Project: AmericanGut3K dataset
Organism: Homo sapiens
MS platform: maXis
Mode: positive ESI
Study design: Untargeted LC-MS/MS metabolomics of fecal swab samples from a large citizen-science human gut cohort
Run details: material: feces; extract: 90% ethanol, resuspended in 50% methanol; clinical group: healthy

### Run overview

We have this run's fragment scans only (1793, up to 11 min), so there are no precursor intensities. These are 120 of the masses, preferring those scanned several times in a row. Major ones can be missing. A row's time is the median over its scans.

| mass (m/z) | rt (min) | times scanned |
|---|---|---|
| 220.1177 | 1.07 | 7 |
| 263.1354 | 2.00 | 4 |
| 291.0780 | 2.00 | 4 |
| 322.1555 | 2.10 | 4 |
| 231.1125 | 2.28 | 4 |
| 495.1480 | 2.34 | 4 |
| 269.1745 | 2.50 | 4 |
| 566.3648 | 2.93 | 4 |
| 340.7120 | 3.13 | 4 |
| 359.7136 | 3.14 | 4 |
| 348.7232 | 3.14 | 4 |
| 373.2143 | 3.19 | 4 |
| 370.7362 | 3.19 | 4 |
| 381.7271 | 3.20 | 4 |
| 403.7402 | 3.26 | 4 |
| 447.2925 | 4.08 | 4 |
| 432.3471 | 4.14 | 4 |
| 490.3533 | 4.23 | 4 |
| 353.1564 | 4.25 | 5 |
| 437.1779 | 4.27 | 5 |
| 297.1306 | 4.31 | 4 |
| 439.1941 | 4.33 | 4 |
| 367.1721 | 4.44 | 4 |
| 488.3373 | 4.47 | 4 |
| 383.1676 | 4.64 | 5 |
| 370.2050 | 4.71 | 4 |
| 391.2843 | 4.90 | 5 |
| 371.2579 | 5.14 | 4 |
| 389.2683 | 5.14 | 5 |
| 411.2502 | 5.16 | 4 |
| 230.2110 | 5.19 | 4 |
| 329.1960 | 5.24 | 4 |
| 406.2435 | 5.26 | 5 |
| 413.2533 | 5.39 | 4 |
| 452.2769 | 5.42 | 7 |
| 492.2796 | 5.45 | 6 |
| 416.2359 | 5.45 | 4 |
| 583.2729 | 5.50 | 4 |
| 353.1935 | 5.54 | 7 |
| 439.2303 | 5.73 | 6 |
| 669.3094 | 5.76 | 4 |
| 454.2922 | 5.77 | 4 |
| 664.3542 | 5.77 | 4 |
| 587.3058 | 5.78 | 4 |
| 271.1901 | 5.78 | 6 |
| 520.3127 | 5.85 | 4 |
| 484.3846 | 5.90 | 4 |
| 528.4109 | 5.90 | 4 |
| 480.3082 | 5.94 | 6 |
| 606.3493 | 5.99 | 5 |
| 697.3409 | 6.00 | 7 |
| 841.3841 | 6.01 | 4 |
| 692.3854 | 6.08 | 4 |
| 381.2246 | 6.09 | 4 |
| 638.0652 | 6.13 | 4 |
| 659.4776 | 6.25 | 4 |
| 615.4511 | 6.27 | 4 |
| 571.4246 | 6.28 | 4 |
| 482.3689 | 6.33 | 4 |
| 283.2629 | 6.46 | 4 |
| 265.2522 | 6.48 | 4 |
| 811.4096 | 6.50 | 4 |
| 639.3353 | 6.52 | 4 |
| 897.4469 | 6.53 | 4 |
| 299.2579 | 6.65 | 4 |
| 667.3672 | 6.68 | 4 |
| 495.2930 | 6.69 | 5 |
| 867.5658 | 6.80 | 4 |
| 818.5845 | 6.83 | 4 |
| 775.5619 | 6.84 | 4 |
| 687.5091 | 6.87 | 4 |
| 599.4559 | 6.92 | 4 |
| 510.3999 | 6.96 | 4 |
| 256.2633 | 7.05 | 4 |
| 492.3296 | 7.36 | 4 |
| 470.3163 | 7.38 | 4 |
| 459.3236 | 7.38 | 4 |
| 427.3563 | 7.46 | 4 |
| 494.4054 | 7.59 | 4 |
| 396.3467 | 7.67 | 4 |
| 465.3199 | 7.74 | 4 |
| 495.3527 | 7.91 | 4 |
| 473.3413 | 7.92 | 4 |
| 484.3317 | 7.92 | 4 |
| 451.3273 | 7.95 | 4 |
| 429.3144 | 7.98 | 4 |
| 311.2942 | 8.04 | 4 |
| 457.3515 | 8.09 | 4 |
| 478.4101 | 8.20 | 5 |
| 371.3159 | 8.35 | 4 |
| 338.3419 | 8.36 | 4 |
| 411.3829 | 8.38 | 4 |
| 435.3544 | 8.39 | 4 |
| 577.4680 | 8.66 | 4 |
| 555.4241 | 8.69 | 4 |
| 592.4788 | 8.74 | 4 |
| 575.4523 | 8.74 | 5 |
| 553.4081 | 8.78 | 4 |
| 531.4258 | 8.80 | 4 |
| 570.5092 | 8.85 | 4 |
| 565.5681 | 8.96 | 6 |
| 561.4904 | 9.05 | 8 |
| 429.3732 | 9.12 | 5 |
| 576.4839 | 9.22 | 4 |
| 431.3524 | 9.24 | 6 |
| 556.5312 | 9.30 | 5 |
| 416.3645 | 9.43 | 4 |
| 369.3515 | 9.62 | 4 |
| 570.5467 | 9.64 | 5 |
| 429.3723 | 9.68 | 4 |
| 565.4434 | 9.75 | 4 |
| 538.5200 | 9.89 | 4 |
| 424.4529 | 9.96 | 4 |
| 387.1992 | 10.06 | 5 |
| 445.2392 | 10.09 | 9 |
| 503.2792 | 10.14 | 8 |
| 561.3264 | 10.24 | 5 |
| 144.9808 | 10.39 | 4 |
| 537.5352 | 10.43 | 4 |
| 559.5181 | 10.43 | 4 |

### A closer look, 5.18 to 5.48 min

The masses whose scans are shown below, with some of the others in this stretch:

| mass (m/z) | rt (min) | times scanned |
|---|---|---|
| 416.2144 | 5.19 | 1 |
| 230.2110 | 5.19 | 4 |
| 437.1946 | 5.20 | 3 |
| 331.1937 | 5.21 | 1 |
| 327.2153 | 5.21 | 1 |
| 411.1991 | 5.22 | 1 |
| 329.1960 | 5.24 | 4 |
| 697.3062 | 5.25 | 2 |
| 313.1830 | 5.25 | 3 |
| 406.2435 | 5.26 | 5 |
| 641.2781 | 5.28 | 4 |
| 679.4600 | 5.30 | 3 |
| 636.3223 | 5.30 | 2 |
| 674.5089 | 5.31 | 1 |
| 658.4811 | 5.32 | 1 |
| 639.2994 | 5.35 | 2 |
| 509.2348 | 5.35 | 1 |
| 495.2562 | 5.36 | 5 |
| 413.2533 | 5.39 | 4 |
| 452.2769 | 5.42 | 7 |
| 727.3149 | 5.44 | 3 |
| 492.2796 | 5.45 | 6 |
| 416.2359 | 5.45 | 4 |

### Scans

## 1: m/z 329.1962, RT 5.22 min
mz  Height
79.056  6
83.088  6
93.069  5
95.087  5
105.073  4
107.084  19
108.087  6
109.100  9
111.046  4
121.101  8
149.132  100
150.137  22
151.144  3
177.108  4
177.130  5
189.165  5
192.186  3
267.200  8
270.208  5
C17H29O6+; most likely C17H28O6 as [M+H]+. No structure assigned. A better scan would help confirm this.
Peaks:
- 149.132 C11H17+ (loss of C6H12O6)
- 121.101 C9H13+
- 93.069 C7H9+

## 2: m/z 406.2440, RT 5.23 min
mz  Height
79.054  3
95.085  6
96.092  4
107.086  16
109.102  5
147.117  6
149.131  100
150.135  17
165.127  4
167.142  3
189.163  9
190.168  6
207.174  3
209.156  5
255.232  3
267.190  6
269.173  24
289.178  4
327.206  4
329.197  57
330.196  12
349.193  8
Tentative composition C19H36NO8+. A better scan would help confirm this. Some main peaks are unassigned, so the spectrum may be mixed.

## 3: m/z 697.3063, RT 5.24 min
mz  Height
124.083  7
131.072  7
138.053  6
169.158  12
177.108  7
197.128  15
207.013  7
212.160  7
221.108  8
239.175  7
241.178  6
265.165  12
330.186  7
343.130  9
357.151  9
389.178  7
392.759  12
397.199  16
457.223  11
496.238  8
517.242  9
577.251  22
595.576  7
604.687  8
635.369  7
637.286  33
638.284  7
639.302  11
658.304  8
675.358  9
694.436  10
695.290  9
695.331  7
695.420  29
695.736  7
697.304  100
Tentative composition C32H50NaO15+. A better scan would help confirm this.

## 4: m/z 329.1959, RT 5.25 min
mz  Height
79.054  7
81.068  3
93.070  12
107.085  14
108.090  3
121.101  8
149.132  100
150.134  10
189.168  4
C17H29O6+; most likely C17H28O6 as [M+H]+. No structure assigned. Likely class: Carboxylic acids and derivatives.
Peaks:
- 149.132 C11H17+ (loss of C6H12O6)
- 121.101 C9H13+
- 107.085 C8H11+
- 93.070 C7H9+
- 79.054 C6H7+

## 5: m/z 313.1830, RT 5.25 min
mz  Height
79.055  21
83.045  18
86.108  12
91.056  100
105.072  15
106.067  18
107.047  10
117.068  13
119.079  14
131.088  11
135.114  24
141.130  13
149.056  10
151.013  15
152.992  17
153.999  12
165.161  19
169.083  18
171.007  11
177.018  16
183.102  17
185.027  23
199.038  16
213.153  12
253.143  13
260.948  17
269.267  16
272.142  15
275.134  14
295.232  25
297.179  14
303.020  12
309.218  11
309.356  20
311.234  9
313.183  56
Tentative composition C17H29O3S+. Some main peaks are unassigned, so the spectrum may be mixed.

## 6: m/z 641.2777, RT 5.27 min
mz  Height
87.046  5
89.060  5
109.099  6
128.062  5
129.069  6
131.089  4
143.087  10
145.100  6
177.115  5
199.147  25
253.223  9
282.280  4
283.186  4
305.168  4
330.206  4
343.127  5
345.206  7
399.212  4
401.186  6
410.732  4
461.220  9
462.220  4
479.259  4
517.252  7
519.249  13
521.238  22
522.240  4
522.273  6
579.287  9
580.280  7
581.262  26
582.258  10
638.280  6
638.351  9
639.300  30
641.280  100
Small ions: 145.100 C11H13+, 89.060 C4H9O2+. Commonly read as 89.060 (polyethylene glycol unit), though other structures fit.

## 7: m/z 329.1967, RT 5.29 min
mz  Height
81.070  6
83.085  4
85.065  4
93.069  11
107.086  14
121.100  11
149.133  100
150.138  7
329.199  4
C17H29O6+; most likely C17H28O6 as [M+H]+. No structure assigned. Likely class: Carboxylic acids and derivatives.
Peaks:
- 149.133 C11H17+ (loss of C6H12O6)
- 93.069 C7H9+
- 81.070 C6H9+

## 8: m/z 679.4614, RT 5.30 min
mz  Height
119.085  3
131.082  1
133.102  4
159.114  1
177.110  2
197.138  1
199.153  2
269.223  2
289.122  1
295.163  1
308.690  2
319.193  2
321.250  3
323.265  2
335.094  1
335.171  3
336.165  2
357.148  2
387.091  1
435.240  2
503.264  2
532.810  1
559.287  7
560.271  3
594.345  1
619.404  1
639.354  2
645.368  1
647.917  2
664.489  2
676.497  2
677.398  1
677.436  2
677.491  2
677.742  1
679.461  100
Composition C33H68NaO12+; not identified further. This ion alone may not settle the call.

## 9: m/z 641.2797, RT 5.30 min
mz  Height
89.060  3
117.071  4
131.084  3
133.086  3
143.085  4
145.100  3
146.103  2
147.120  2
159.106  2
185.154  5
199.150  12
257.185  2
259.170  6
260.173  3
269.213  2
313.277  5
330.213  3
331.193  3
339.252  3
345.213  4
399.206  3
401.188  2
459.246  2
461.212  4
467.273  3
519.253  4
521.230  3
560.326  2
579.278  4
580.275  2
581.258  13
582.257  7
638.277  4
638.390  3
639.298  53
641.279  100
Precursor loses C2H4O2 to 581.258. Small ions: 145.100 C11H13+, 143.085 C11H11+, 133.086 C6H13O3+, 89.060 C4H9O2+.

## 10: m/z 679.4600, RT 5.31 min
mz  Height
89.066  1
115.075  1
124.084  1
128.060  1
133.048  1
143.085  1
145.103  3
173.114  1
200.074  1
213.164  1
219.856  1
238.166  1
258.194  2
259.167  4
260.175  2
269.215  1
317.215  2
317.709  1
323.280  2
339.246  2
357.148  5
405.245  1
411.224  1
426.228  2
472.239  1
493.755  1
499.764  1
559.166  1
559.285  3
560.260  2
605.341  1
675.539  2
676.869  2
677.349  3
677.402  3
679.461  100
Composition C33H68NaO12+; not identified further. This ion alone may not settle the call.

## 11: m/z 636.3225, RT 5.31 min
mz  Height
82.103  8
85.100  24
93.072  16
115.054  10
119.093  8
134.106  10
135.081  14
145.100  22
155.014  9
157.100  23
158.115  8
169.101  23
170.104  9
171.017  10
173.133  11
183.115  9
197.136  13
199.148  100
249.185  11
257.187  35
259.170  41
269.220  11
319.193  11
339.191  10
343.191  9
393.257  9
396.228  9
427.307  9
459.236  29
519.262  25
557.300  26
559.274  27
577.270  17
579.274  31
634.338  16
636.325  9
Small ions: 173.133 C13H17+, 169.101 C13H13+, 157.100 C12H13+, 135.081 C9H11O+, 115.054 C9H7+, 85.100 C6H13+.

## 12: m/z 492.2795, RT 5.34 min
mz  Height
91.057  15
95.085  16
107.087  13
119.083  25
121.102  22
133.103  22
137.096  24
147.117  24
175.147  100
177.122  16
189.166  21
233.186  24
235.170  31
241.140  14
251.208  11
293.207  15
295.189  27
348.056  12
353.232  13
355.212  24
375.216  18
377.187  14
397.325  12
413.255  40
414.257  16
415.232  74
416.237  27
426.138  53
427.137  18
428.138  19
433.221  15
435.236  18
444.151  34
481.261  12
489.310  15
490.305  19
Tentative composition C23H42NO10+. A better scan would help confirm this.

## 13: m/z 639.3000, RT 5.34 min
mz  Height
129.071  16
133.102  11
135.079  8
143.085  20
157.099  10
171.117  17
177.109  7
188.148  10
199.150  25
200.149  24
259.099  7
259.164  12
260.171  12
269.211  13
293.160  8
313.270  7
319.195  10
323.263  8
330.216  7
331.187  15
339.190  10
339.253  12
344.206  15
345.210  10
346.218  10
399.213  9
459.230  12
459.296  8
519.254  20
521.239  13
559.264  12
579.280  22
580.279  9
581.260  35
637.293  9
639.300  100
Tentative composition C30H48NaO13+. A better scan would help confirm this.

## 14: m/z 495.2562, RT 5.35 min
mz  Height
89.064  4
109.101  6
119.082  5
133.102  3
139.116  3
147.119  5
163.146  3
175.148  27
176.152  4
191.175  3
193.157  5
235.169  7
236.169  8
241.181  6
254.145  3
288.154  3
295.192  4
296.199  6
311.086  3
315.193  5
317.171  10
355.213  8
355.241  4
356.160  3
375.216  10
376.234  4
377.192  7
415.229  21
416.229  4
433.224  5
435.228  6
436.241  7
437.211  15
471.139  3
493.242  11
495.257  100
Tentative composition C24H40NaO9+. A better scan would help confirm this.
Peaks:
- 495.257 C24H40NaO9+ precursor
- 437.211 C21H34NaO8+ (loss of C3H6O)
- 436.241 C22H37NaO7+•
- 377.192 C19H30NaO6+ (loss of C5H10O3)
- 375.216 C22H31O5+
- 317.171 C17H26NaO4+ (loss of C7H14O5)
- 315.193 C18H28NaO3+ (loss of C6H12O6)
- 296.199 C17H28O4+•
- 235.169 C15H23O2+
- 193.157 C13H21O+
- 175.148 C13H19+
- 109.101 C8H13+

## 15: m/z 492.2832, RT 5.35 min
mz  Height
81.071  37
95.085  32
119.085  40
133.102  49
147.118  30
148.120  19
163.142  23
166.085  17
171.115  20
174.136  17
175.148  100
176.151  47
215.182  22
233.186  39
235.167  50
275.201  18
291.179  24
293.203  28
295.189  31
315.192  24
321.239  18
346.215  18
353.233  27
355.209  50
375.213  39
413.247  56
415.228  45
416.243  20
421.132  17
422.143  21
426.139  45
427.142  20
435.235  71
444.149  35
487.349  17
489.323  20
Tentative composition C23H42NO10+. A better scan would help confirm this.

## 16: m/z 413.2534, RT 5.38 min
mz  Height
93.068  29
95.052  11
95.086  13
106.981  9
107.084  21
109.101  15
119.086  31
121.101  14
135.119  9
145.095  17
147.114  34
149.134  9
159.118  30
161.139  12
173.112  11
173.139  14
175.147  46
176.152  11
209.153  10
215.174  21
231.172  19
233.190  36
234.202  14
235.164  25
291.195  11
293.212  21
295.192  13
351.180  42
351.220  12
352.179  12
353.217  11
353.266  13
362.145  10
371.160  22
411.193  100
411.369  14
Tentative composition C22H37O7+.

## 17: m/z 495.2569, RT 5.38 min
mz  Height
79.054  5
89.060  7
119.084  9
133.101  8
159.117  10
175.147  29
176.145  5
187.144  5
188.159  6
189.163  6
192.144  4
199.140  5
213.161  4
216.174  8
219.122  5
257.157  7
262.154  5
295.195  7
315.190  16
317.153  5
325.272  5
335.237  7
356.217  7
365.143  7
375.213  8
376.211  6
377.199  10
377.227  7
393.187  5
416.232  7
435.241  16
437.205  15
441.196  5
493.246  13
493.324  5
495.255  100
Tentative composition C24H40NaO9+. A better scan would help confirm this.

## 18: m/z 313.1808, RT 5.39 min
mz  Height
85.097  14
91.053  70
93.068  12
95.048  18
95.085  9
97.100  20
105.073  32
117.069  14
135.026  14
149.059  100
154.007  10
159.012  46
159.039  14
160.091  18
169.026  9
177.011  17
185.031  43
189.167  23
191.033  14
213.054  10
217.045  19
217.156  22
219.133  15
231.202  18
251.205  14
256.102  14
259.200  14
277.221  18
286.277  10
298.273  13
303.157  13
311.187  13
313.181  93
C20H25O3+; most likely C20H24O3 as [M+H]+. No structure assigned. Some main peaks are unassigned, so the spectrum may be mixed.

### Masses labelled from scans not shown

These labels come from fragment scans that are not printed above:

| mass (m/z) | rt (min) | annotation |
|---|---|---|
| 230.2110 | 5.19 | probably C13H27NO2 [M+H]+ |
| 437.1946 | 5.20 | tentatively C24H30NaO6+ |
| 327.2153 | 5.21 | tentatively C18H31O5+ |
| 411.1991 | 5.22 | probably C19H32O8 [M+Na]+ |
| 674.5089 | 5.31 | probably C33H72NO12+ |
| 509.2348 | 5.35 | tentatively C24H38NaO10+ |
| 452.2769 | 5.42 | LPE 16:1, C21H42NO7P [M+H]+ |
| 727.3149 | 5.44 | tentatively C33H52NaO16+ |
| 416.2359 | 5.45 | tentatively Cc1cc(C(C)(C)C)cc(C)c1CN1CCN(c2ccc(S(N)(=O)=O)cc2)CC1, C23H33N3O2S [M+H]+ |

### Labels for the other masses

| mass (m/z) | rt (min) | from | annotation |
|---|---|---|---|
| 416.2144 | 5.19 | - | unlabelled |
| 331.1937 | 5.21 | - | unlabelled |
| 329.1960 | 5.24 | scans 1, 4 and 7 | probably C17H28O6 [M+H]+ |
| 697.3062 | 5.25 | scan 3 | tentatively C32H50NaO15+ |
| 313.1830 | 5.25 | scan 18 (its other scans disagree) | probably C20H24O3 [M+H]+ (the spectrum may be mixed) |
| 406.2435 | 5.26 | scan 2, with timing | probably [M+NH4]+ of the molecule that gives 411.1991 (C19H32O8) |
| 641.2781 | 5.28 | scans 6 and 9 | unlabelled |
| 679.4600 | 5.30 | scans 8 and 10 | probably C33H68NaO12+ |
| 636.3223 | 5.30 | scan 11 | unlabelled |
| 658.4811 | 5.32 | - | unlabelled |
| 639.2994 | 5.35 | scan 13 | tentatively C30H48NaO13+ |
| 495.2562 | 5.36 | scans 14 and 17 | tentatively C24H40NaO9+ |
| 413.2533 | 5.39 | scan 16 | tentatively C22H37O7+ |
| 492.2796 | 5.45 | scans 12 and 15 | tentatively C23H42NO10+ |

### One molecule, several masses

- At 5.22 min, 2 masses probably come from one molecule, C19H32O8: 411.1991 [M+Na]+ and 406.2435 [M+NH4]+.